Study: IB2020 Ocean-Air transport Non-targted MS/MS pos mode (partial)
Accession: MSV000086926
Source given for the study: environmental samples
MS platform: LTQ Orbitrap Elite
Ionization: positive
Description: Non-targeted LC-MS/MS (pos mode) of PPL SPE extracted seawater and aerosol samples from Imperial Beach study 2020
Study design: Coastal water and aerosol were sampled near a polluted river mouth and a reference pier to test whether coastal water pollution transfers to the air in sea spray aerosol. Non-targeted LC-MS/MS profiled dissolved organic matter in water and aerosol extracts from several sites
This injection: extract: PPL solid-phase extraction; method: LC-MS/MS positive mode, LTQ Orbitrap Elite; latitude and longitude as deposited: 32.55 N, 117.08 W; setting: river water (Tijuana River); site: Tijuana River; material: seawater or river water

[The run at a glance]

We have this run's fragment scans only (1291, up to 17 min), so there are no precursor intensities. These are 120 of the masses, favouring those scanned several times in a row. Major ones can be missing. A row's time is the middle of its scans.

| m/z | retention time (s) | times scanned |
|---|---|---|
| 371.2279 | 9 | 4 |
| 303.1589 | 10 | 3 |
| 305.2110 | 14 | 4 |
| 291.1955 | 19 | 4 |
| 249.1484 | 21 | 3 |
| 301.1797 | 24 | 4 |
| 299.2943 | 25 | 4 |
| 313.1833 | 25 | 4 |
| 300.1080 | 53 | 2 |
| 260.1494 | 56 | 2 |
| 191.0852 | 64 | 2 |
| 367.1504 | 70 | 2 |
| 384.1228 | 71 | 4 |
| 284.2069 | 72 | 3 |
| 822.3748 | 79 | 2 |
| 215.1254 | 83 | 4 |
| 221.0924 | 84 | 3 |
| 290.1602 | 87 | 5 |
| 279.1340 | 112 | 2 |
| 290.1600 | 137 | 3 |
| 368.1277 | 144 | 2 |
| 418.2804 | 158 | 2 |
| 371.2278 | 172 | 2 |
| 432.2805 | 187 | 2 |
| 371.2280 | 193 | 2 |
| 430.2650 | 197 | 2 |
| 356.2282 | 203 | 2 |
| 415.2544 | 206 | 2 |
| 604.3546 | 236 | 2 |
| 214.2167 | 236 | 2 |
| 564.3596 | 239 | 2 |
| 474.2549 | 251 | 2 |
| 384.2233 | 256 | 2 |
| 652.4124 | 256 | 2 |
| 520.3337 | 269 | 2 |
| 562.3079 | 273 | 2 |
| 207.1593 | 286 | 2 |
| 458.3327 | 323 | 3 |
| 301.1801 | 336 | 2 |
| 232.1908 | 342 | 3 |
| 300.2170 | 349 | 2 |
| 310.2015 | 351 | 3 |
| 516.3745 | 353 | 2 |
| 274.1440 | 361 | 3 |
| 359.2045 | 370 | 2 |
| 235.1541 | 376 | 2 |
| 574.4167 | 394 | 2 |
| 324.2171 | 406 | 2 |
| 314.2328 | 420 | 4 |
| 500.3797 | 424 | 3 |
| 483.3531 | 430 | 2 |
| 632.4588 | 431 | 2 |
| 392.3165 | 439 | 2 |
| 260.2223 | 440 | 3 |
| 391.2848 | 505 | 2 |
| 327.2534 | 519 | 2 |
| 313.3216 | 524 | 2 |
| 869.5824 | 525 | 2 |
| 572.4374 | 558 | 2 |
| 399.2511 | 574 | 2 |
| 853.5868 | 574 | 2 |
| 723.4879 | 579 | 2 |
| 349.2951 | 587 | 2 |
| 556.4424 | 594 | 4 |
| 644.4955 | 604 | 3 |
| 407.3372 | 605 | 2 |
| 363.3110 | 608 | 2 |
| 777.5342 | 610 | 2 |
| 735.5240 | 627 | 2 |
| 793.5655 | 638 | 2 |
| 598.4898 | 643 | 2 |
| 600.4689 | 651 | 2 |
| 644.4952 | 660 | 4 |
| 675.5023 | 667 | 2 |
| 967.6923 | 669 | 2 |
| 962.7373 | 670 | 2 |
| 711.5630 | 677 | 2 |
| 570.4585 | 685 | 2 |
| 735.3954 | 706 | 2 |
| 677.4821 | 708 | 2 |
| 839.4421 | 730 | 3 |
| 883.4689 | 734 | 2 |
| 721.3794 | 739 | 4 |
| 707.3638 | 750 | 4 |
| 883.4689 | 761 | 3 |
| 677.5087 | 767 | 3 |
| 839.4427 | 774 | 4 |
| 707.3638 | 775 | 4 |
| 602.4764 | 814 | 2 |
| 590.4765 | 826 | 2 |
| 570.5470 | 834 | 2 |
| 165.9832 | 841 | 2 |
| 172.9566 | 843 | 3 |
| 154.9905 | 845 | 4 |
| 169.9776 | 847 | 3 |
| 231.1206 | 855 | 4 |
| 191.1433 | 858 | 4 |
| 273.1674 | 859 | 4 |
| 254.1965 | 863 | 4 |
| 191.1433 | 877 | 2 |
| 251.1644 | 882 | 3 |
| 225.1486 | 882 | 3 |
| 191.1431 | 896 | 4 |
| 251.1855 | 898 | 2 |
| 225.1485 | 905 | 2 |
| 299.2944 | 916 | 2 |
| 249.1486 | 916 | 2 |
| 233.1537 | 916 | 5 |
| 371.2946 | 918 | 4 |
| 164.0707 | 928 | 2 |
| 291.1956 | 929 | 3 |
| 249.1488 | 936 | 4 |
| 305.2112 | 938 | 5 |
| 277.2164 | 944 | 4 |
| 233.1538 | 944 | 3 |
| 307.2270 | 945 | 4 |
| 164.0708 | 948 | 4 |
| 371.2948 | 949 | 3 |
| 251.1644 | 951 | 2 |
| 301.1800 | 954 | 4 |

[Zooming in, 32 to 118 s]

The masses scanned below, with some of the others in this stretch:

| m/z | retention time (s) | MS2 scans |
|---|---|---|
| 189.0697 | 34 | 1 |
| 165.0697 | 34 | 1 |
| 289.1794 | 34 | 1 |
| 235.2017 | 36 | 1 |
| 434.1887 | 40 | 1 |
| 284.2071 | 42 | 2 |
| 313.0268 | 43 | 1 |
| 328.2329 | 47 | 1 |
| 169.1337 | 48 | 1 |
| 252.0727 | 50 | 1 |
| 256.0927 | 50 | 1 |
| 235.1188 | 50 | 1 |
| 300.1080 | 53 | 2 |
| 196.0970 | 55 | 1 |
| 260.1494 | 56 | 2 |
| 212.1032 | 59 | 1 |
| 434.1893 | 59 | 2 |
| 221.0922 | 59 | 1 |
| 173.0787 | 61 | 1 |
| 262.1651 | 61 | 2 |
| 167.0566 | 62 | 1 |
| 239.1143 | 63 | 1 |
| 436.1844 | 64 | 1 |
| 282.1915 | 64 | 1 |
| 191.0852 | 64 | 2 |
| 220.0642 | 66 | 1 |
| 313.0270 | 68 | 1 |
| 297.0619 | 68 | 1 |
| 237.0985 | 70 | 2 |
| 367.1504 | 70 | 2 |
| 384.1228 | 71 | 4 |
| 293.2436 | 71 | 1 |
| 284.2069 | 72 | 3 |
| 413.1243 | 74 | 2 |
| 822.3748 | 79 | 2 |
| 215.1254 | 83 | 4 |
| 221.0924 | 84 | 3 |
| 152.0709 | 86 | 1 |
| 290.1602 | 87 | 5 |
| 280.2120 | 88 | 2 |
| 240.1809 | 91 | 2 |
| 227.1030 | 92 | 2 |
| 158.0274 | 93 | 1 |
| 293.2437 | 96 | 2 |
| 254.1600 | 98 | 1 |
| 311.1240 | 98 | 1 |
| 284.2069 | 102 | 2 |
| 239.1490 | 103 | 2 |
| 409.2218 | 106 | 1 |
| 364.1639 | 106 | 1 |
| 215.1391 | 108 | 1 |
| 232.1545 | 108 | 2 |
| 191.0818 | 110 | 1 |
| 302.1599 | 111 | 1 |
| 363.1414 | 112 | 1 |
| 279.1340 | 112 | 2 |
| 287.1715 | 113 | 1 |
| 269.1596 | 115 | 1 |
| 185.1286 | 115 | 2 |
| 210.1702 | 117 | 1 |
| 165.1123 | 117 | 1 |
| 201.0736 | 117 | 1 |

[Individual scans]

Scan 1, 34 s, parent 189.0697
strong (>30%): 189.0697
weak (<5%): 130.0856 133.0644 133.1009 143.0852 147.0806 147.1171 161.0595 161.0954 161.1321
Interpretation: By mass alone: 130.0856 C6H12NO2+. No formula scored well. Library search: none.

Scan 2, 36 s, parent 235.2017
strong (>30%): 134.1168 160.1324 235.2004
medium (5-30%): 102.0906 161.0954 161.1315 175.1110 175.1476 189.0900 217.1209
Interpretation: Likely formula C11H26N2O3 ([M+H]+, ion C11H27N2O3+). This scan alone may not settle the call. Estimated probability 0.93.
Possible structures for C11H26N2O3 [M+H]+ (probability):
- 0.19 1-[2-[bis(2-hydroxypropyl)amino]ethylamino]propan-2-ol, CC(O)CNCCN(CC(C)O)CC(C)O
- 0.81 not listed
Peaks:
- 102.0906: C5H12NO+
- 134.1168: C6H16NO2+
- 160.1324: C8H18NO2+ (loss of C3H9NO)
- 235.2004: precursor

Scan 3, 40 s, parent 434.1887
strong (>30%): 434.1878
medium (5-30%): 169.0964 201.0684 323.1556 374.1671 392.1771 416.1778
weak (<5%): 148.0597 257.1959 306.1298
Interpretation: Precursor loses C2H2O to 392.1771, C2H4O2 to 374.1671. By mass alone: 169.0964 C8H13N2O2+, 148.0597 C5H10NO4+. No formula scored well. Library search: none.

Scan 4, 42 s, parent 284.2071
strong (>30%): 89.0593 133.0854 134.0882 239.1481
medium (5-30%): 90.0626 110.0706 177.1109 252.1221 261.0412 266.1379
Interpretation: Likely formula C12H26O6 ([M+NH4]+, ion C12H30NO6+). This scan alone may not settle the call. Estimated probability 0.86.
Possible structures for C12H26O6 [M+NH4]+ (probability):
- 0.49 3,6,9,12,15-Pentaoxaheptadecan-1-ol, CCOCCOCCOCCOCCOCCO
- 0.51 not listed
Peaks:
- 89.0593: C4H9O2+
- 133.0854: C6H13O3+
- 239.1481: C10H23O6+ (loss of C2H7N)

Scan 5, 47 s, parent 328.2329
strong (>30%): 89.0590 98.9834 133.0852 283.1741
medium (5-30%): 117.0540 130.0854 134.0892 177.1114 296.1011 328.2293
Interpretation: Tentative composition C14H34NO7+. Estimated probability 0.67.
Possible structures for C14H30O7 [M+NH4]+ (probability):
- 0.30 CCOCCOCCOCCOCCOCCOCCO
- 0.70 not listed
Peaks:
- 89.0590: C4H9O2+
- 117.0540: C5H9O3+
- 133.0852: C6H13O3+
- 177.1114: C8H17O4+
- 283.1741: C12H27O7+ (loss of C2H7N)
- 328.2293: precursor

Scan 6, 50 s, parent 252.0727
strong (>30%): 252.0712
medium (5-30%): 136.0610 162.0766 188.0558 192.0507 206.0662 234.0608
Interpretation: Tentatively 2-(9H-purin-6-ylamino)butanedioic acid, O=C(O)CC(Nc1ncnc2[nH]cnc12)C(=O)O (C9H9N5O4, [M+H]+). Estimated probability 0.69. Likely class: Carboxylic acids and derivatives.
Possible structures for C9H9N5O4 [M+H]+ (probability):
- 0.69 2-(9H-purin-6-ylamino)butanedioic acid, O=C(O)CC(Nc1ncnc2[nH]cnc12)C(=O)O
- 0.31 not listed
Peaks:
- 136.0610: C5H6N5+
- 162.0766: C7H8N5+ (loss of C2H2O4)
- 188.0558: C8H6N5O+ (loss of CH2O2 + H2O)
- 192.0507: C7H6N5O2+ (loss of C2H4O2)
- 206.0662: C8H8N5O2+ (loss of CH2O2)
- 234.0608: C9H8N5O3+ (loss of H2O)
- 252.0712: precursor

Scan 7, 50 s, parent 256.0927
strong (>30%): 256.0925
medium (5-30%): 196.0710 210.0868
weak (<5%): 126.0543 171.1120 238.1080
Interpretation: Tentative composition C10H14N3O5+. Estimated probability 0.71.
Peaks:
- 126.0543: C6H8NO2+
- 196.0710: C8H10N3O3+ (loss of C2H4O2)
- 210.0868: C9H12N3O3+ (loss of CH2O2)
- 256.0925: precursor

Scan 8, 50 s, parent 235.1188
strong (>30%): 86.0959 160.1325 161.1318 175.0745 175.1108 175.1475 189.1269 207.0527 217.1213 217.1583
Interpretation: By mass alone: 161.1318 C12H17+, 160.1325 C8H18NO2+, 86.0959 C5H12N+. No formula scored well. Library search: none.

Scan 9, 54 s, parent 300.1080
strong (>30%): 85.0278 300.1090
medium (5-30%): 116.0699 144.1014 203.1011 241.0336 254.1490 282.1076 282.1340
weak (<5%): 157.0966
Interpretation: Precursor loses C3H9N to 241.0336. Formula candidates: C13H18NO7+, score 0.63. If C13H18NO7+: fragments: 241.0336 C10H9O7+, 144.1014 C7H14NO2+, 116.0699 C5H10NO2+, 85.0278 C4H5O2+. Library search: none.

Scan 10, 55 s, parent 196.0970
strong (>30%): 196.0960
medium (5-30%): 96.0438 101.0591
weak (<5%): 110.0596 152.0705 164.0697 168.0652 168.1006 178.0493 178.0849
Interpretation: Ion formula C10H14NO3+; adduct and structure open. Estimated probability 0.99.
Possible structures for C10H13NO3 [M+H]+ (probability):
- 0.14 5-(4-oxo-1-pyridinyl)pentanoic acid, O=C(O)CCCCn1ccc(=O)cc1
- 0.03 O=C([O-])CCCC[n+]1cccc(O)c1 (in silico)
- 0.83 not listed
Peaks:
- 96.0438: C5H6NO+
- 101.0591: C5H9O2+ (loss of C5H5NO)
- 110.0596: C6H8NO+ (loss of C4H6O2)
- 152.0705: C8H10NO2+ (loss of C2H4O)
- 164.0697: C9H10NO2+ (loss of CH4O)
- 168.0652: C8H10NO3+ (loss of C2H4)
- 168.1006: C9H14NO2+ (loss of CO)
- 178.0849: C10H12NO2+ (loss of H2O)
- 196.0960: precursor

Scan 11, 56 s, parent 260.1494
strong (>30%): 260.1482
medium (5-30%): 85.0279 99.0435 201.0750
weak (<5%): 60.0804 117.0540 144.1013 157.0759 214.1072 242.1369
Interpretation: Fragments are those of a acylcarnitine. Mass fits CAR 5:1;O, C12H21NO5, as [M+H]+. The places of the oxygens and of any double bond are not determined.
Peaks:
- 60.0804: C3H10N+
- 85.0279: C4H5O2+
- 99.0435: C5H7O2+
- 117.0540: C5H9O3+
- 144.1013: C7H14NO2+
- 201.0750: C9H13O5+ (loss of C3H9N)
- 214.1072: C10H16NO4+ (loss of C2H6O)
- 242.1369: C12H20NO4+ (loss of H2O)
- 260.1482: precursor

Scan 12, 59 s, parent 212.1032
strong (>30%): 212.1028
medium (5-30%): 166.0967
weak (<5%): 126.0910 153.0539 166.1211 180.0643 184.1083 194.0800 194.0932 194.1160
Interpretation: Likely formula C9H13N3O3 ([M+H]+, ion C9H14N3O3+). Estimated probability 0.85.
Peaks:
- 126.0910: C7H12NO+ (loss of C2H2N2O2)
- 153.0539: C8H9O3+ (loss of CH5N3)
- 166.0967: C8H12N3O+ (loss of CH2O2)
- 184.1083: C8H14N3O2+ (loss of CO)
- 212.1028: precursor

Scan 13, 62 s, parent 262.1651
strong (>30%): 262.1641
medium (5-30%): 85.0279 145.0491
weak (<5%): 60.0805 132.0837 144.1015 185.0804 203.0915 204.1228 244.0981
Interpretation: CAR 5:0;O, C12H23NO5, [M+H]+; acylcarnitine by its class-specific fragments. Only the carbons, unsaturation and extra oxygens of the chain are known.
Peaks:
- 60.0805: C3H10N+
- 85.0279: C4H5O2+
- 144.1015: C7H14NO2+
- 145.0491: C6H9O4+
- 185.0804: C9H13O4+
- 203.0915: C9H15O5+ (loss of C3H9N)
- 204.1228: C9H18NO4+ (loss of C3H6O)
- 262.1641: precursor

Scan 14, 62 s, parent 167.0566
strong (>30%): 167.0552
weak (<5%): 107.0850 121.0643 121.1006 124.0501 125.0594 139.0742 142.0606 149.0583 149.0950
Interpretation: Likely formula C6H6N4O2 ([M+H]+, ion C6H7N4O2+).

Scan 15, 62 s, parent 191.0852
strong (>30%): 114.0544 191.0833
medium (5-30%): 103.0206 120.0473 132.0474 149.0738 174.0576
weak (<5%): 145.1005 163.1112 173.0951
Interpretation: Likely formula C7H14N2O2S ([M+H]+, ion C7H15N2O2S+). Estimated probability 0.87.
Possible structures for C7H14N2O2S [M+H]+ (probability):
- 0.38 S-[2-(3-aminopropanoylamino)ethyl] ethanethioate, CC(=O)SCCNC(=O)CCN
- 0.04 CC(=O)NCCC(=O)SCCN (in silico)
- 0.58 not listed
Peaks:
- 103.0206: C4H7OS+ (loss of C3H8N2O)
- 114.0544: C5H8NO2+ (loss of C2H7NS)
- 120.0473: C4H10NOS+ (loss of C3H5NO)
- 132.0474: C5H10NOS+ (loss of C2H5NO)
- 149.0738: C5H13N2OS+ (loss of C2H2O)
- 174.0576: C7H12NO2S+ (loss of NH3)
- 191.0833: precursor

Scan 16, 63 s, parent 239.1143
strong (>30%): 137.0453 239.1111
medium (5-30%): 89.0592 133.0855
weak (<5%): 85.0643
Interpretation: Formula candidates: C10H15N4O3+, score 0.79. If right, neutral C10H14N4O3, [M+H]+. If C10H15N4O3+: fragments: 137.0453 C5H5N4O+, 133.0855 C6H13O3+, 89.0592 C4H9O2+, 85.0643 C5H9O+. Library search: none.

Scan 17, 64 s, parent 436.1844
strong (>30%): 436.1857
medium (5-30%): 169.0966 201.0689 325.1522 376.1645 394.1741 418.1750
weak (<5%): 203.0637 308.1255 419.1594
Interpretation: By mass alone: 169.0966 C8H13N2O2+. No formula scored well. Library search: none.

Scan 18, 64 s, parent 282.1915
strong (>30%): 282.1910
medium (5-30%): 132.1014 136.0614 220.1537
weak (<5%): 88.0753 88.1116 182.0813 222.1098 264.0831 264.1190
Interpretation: Likely formula C12H27NO6 ([M+H]+, ion C12H28NO6+). Estimated probability 0.93.
Possible structures for C12H27NO6 [M+H]+ (probability):
- 0.11 OCCOCCOCCOCCN(CCO)CCO
- 0.05 2-[2-[bis[2-(2-hydroxyethoxy)ethyl]amino]ethoxy]ethanol, OCCOCCN(CCOCCO)CCOCCO
- 0.04 OCCOCCNCCOCCOCCOCCO
- 0.80 not listed
Peaks:
- 88.0753: C4H10NO+
- 88.1116: C5H14N+
- 132.1014: C6H14NO2+
- 220.1537: C10H22NO4+ (loss of C2H6O2)
- 282.1910: precursor

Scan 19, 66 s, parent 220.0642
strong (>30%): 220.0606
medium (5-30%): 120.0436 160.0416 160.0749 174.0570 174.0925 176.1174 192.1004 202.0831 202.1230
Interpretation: Tentative composition C8H14NO4S+. The call may need more than this one scan.

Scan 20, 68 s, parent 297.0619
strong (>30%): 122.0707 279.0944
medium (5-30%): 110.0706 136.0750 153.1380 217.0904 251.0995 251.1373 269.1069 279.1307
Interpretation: By mass alone: 136.0750 C8H10NO+. No formula scored well. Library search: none.

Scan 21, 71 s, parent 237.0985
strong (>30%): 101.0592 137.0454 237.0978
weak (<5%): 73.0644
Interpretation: Likely Didanosine, O=c1nc[nH]c2c1ncn2C1CCC(CO)O1 (C10H12N4O3, [M+H]+). Estimated probability 0.71.
Possible structures for C10H12N4O3 [M+H]+ (probability):
- 0.71 Didanosine, O=c1nc[nH]c2c1ncn2C1CCC(CO)O1
- 0.05 CC1OC(n2ncc3c(=O)[nH]cnc32)CC1O
- 0.03 O=c1[nH]ncc2c1ncn2C1CCC(CO)O1
- 0.21 not listed
Peaks:
- 73.0644: C4H9O+
- 101.0592: C5H9O2+
- 137.0454: C5H5N4O+
- 237.0978: precursor

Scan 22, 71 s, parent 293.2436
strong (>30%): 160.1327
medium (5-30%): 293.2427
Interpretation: Edetol, CC(O)CN(CCN(CC(C)O)CC(C)O)CC(C)O; C14H32N2O4, [M+H]+. No standard was run. Estimated probability 0.94.
Possible structures for C14H32N2O4 [M+H]+ (probability):
- 0.94 Edetol, CC(O)CN(CCN(CC(C)O)CC(C)O)CC(C)O
- 0.06 not listed
Peaks:
- 160.1327: C8H18NO2+
- 293.2427: precursor

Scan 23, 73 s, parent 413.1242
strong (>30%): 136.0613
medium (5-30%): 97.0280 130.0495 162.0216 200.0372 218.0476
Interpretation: Likely formula C15H20N6O6S ([M+H]+, ion C15H21N6O6S+). Estimated probability 0.99.
Possible structures for C15H20N6O6S [M+H]+ (probability):
- 0.22 CC(=O)NC(CSCC1OC(n2cnc3c(N)ncnc32)C(O)C1O)C(=O)O (in silico)
- 0.78 not listed
Peaks:
- 97.0280: C5H5O2+
- 130.0495: C5H8NO3+
- 136.0613: C5H6N5+
- 162.0216: C5H8NO3S+
- 200.0372: C8H10NO3S+
- 218.0476: C8H12NO4S+

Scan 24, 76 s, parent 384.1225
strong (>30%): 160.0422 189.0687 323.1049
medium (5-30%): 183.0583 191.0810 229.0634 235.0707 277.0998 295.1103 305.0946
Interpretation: Tentatively amoxicilloic acid, CC1(C)SC(C(NC(=O)C(N)c2ccc(O)cc2)C(=O)O)NC1C(=O)O or a related isomer (C16H21N3O6S, [M+H]+). Estimated probability 0.52.
Peaks:
- 160.0422: C6H10NO2S+
- 183.0583: C8H11N2OS+
- 191.0810: C10H11N2O2+
- 229.0634: C9H13N2O3S+
- 235.0707: C11H11N2O4+
- 277.0998: C14H17N2O2S+
- 295.1103: C14H19N2O3S+ (loss of C2H3NO3)
- 305.0946: C15H17N2O3S+ (loss of CH5NO3)
- 323.1049: C15H19N2O4S+ (loss of CH3NO2)

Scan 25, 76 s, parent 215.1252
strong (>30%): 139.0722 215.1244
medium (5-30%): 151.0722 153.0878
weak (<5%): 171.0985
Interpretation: Tentatively 2-N,4-N-bis(methoxymethyl)-1,3,5-triazine-2,4,6-triamine, COCNc1nc(N)nc(NCOC)n1 or a related isomer (C7H14N6O2, [M+H]+). Estimated probability 0.51.

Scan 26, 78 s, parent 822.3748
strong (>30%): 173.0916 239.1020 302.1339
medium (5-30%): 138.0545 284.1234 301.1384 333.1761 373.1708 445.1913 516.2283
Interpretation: Tentative composition C33H56N7O17+. Estimated probability 0.69.
Peaks:
- 138.0545: C7H8NO2+
- 173.0916: C7H13N2O3+
- 239.1020: C11H15N2O4+
- 284.1234: C12H18N3O5+
- 301.1384: C13H21N2O6+
- 302.1339: C12H20N3O6+
- 333.1761: C13H25N4O6+
- 373.1708: C15H25N4O7+

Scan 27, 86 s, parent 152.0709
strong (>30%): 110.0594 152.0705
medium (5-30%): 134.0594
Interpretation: Likely Acetaminophen, CC(=O)Nc1ccc(O)cc1 (C8H9NO2, [M+H]+). Estimated probability 0.88.
Possible structures for C8H9NO2 [M+H]+ (probability):
- 0.88 Acetaminophen, CC(=O)Nc1ccc(O)cc1
- 0.12 not listed
Peaks:
- 110.0594: C6H8NO+ (loss of C2H2O)
- 134.0594: C8H8NO+ (loss of H2O)
- 152.0705: precursor

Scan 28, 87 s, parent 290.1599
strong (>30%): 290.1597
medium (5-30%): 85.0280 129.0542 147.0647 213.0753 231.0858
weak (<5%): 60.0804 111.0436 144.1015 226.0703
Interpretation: Fragments are those of a acylcarnitine. Mass fits CAR 6:1;O2, C13H23NO6, as [M+H]+. Only the carbons, unsaturation and extra oxygens of the chain are known.
Peaks:
- 60.0804: C3H10N+
- 85.0280: C4H5O2+
- 111.0436: C6H7O2+
- 129.0542: C6H9O3+
- 144.1015: C7H14NO2+
- 147.0647: C6H11O4+
- 213.0753: C10H13O5+
- 231.0858: C10H15O6+ (loss of C3H9N)
- 290.1597: precursor

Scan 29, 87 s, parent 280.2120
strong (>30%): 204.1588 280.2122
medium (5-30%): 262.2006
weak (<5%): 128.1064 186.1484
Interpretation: Likely formula C13H29NO5 ([M+H]+, ion C13H30NO5+). Estimated probability 0.83.
Peaks:
- 128.1064: C7H14NO+
- 186.1484: C10H20NO2+
- 204.1588: C10H22NO3+ (loss of C3H8O2)
- 262.2006: C13H28NO4+ (loss of H2O)
- 280.2122: precursor

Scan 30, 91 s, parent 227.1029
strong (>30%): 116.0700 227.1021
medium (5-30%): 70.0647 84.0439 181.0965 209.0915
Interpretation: C10H14N2O4, seen as [M+H]+. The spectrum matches PyroGlu-Pro, O=C1CCC(C(=O)N2CCCC2C(=O)O)N1 (MSI level 2).
Peaks:
- 70.0647: C4H8N+ pyrrolinium (proline/pyrrolidine immonium)
- 84.0439: C4H6NO+
- 116.0700: C5H10NO2+
- 181.0965: C9H13N2O2+ (loss of CH2O2)
- 209.0915: C10H13N2O3+ (loss of H2O)
- 227.1021: precursor

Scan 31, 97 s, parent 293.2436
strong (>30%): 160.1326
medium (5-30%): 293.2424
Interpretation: Edetol, CC(O)CN(CCN(CC(C)O)CC(C)O)CC(C)O; C14H32N2O4, [M+H]+. No standard was run. Estimated probability 0.94. Likely class: Organonitrogen compounds.
Possible structures for C14H32N2O4 [M+H]+ (probability):
- 0.94 Edetol, CC(O)CN(CCN(CC(C)O)CC(C)O)CC(C)O
- 0.06 not listed
Peaks:
- 160.1326: C8H18NO2+
- 293.2424: precursor

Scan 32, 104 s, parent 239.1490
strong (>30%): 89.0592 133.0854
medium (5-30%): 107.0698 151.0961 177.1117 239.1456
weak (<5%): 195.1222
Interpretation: Ion formula C10H23O6+; adduct and structure open. May be an in-source fragment. Estimated probability 1.00.
Peaks:
- 89.0592: C4H9O2+
- 107.0698: C4H11O3+
- 133.0854: C6H13O3+
- 151.0961: C6H15O4+ (loss of C4H8O2)
- 177.1117: C8H17O4+ (loss of C2H6O2)
- 195.1222: C8H19O5+ (loss of C2H4O)
- 239.1456: precursor

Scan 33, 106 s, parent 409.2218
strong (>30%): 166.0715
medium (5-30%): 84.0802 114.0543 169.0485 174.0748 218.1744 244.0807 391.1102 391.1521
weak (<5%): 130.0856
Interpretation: By mass alone: 166.0715 C6H8N5O+, 114.0543 C5H8NO2+, 84.0802 C5H10N+. No formula scored well. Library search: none.

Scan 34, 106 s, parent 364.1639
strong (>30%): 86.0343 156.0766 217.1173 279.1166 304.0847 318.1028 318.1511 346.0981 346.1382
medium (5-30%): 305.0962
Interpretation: By mass alone: 156.0766 C6H10N3O2+. No formula scored well. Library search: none.

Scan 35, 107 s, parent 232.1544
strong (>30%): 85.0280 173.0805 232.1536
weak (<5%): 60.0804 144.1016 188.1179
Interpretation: CAR 4:0, C11H21NO4, [M+H]+; acylcarnitine by its class-specific fragments. Branching and the place of the chain on the backbone are not determined.
Peaks:
- 60.0804: C3H10N+
- 85.0280: C4H5O2+
- 144.1016: C7H14NO2+ (loss of C4H8O2)
- 173.0805: C8H13O4+ (loss of C3H9N)
- 232.1536: precursor

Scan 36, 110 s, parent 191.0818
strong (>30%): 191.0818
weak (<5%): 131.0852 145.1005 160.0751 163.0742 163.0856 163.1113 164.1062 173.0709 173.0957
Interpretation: Tentative composition C10H11N2O2+.

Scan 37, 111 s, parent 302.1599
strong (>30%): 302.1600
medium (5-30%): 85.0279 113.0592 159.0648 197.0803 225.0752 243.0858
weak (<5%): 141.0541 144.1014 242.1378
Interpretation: Level 3: CAR 7:2;O2 | C14H23NO6 | [M+H]+.
Peaks:
- 85.0279: C4H5O2+
- 113.0592: C6H9O2+
- 141.0541: C7H9O3+
- 144.1014: C7H14NO2+
- 159.0648: C7H11O4+
- 197.0803: C10H13O4+
- 225.0752: C11H13O5+
- 242.1378: C12H20NO4+ (loss of C2H4O2)
- 243.0858: C11H15O6+ (loss of C3H9N)
- 302.1600: precursor

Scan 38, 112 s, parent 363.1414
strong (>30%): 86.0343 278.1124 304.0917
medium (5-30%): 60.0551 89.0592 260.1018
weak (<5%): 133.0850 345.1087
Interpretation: Ion formula C12H28O10P+; adduct and structure open. This scan alone may not settle the call.

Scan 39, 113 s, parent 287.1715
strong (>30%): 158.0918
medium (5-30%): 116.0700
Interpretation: Ion formula C12H23N4O4+; adduct and structure open. This scan alone may not settle the call. Estimated probability 0.95.
Peaks:
- 116.0700: C5H10NO2+
- 158.0918: C6H12N3O2+

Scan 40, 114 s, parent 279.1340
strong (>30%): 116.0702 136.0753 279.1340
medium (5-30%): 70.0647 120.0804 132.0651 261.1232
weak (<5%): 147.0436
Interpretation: Neutral formula C14H18N2O4 ([M+H]+); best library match tyrosyl-proline, SMILES NC(Cc1ccc(O)cc1)C(=O)N1CCCC1C(=O)O.
Peaks:
- 70.0647: C4H8N+ pyrrolinium (proline/pyrrolidine immonium)
- 116.0702: C5H10NO2+
- 120.0804: C8H10N+ phenylalanine immonium
- 132.0651: C5H10NO3+
- 136.0753: C8H10NO+ tyrosine immonium
- 147.0436: C9H7O2+
- 279.1340: precursor

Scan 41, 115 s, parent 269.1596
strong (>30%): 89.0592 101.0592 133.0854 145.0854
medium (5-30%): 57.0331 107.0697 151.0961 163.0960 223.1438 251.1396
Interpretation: Likely formula C11H24O7 ([M+H]+, ion C11H25O7+). Estimated probability 0.98.
Possible structures for C11H24O7 [M+H]+ (probability):
- 0.15 1,3-bis[2-(2-hydroxyethoxy)ethoxy]propan-2-ol, OCCOCCOCC(O)COCCOCCO
- 0.08 OCCOCCOCCOCC(O)COCCO (in silico)
- 0.08 OCCOCCOCCOCCOCC(O)CO
- 0.04 2-[2-[1,3-bis(2-hydroxyethoxy)propan-2-yloxy]ethoxy]ethanol, OCCOCCOC(COCCO)COCCO
- 0.65 not listed
Peaks:
- 57.0331: C3H5O+
- 89.0592: C4H9O2+
- 101.0592: C5H9O2+
- 107.0697: C4H11O3+
- 133.0854: C6H13O3+
- 145.0854: C7H13O3+
- 151.0961: C6H15O4+
- 163.0960: C7H15O4+

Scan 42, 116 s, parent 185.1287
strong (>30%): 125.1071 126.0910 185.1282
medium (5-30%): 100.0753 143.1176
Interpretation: Ion formula C9H17N2O2+; adduct and structure open. Estimated probability 0.99.
Peaks:
- 100.0753: C5H10NO+ (loss of C4H7NO)
- 125.1071: C7H13N2+ (loss of C2H4O2)
- 126.0910: C7H12NO+ (loss of C2H5NO)
- 143.1176: C7H15N2O+ (loss of C2H2O)
- 185.1282: precursor

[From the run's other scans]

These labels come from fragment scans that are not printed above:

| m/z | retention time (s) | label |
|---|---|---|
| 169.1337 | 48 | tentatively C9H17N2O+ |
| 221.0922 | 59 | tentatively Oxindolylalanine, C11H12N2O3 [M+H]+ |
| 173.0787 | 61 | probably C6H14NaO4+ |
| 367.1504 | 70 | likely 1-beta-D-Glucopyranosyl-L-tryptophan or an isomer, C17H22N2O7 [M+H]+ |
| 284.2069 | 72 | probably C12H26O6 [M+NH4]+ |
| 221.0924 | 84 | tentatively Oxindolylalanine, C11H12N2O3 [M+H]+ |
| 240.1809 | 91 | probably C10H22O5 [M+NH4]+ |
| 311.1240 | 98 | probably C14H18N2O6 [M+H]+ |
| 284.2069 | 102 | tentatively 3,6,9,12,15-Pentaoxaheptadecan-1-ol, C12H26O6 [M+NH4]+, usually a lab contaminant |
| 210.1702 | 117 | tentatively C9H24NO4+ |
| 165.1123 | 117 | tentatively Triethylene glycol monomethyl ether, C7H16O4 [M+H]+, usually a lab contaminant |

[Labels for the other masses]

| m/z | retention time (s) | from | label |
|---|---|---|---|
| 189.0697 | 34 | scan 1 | not assigned |
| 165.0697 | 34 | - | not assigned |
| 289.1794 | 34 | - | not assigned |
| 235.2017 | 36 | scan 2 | probably C11H26N2O3 [M+H]+ |
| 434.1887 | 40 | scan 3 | not assigned |
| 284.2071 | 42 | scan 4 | probably C12H26O6 [M+NH4]+ |
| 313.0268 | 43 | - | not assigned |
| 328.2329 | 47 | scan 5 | tentatively C14H34NO7+ |
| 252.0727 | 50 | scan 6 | tentatively 2-(9H-purin-6-ylamino)butanedioic acid, C9H9N5O4 [M+H]+ |
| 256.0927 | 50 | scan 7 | tentatively C10H14N3O5+ |
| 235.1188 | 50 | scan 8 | not assigned |
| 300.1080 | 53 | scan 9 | not assigned |
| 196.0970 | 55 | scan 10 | C10H14NO3+ |
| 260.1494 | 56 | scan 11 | CAR 5:1;O, C12H21NO5 [M+H]+ |
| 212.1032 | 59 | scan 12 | probably C9H13N3O3 [M+H]+ |
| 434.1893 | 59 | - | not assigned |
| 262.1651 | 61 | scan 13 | CAR 5:0;O, C12H23NO5 [M+H]+ |
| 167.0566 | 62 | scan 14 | probably C6H6N4O2 [M+H]+ |
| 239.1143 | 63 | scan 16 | not assigned |
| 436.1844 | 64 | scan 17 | not assigned |
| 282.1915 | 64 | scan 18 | probably C12H27NO6 [M+H]+ |
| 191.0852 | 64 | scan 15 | probably C7H14N2O2S [M+H]+ |
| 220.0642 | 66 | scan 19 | tentatively C8H14NO4S+ |
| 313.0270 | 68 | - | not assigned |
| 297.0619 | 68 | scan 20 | not assigned |
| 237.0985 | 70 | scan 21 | likely Didanosine, C10H12N4O3 [M+H]+ |
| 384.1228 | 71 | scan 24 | tentatively amoxicilloic acid or an isomer, C16H21N3O6S [M+H]+ |
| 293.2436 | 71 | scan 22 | Edetol, C14H32N2O4 [M+H]+, usually a lab contaminant |
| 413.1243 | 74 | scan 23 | probably C15H20N6O6S [M+H]+ |
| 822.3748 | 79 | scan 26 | tentatively C33H56N7O17+ |
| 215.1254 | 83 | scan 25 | tentatively 2-N,4-N-bis(methoxymethyl)-1,3,5-triazine-2,4,6-triamine or an isomer, C7H14N6O2 [M+H]+, usually a lab contaminant |
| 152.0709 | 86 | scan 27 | likely Acetaminophen, C8H9NO2 [M+H]+ |
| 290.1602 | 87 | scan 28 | CAR 6:1;O2, C13H23NO6 [M+H]+ |
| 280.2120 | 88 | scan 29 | probably C13H29NO5 [M+H]+ |
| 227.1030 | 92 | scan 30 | putatively PyroGlu-Pro, C10H14N2O4 [M+H]+ |
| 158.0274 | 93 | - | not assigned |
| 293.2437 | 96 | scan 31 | Edetol, C14H32N2O4 [M+H]+, usually a lab contaminant |
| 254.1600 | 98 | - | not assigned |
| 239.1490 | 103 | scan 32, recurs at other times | C10H23O6+ (perhaps background, or a peak's tail) |
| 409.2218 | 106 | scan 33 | not assigned |
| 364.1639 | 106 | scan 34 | not assigned |
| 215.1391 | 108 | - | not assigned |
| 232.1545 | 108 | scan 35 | CAR 4:0, C11H21NO4 [M+H]+ |
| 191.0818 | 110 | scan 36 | tentatively C10H11N2O2+ |
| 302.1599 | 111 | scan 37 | CAR 7:2;O2, C14H23NO6 [M+H]+ |
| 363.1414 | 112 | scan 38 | probably C12H28O10P+ |
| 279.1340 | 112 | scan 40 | putatively tyrosyl-proline, C14H18N2O4 [M+H]+ |
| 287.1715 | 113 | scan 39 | probably C12H23N4O4+ |
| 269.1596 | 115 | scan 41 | probably C11H24O7 [M+H]+ |
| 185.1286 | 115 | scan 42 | C9H17N2O2+ |
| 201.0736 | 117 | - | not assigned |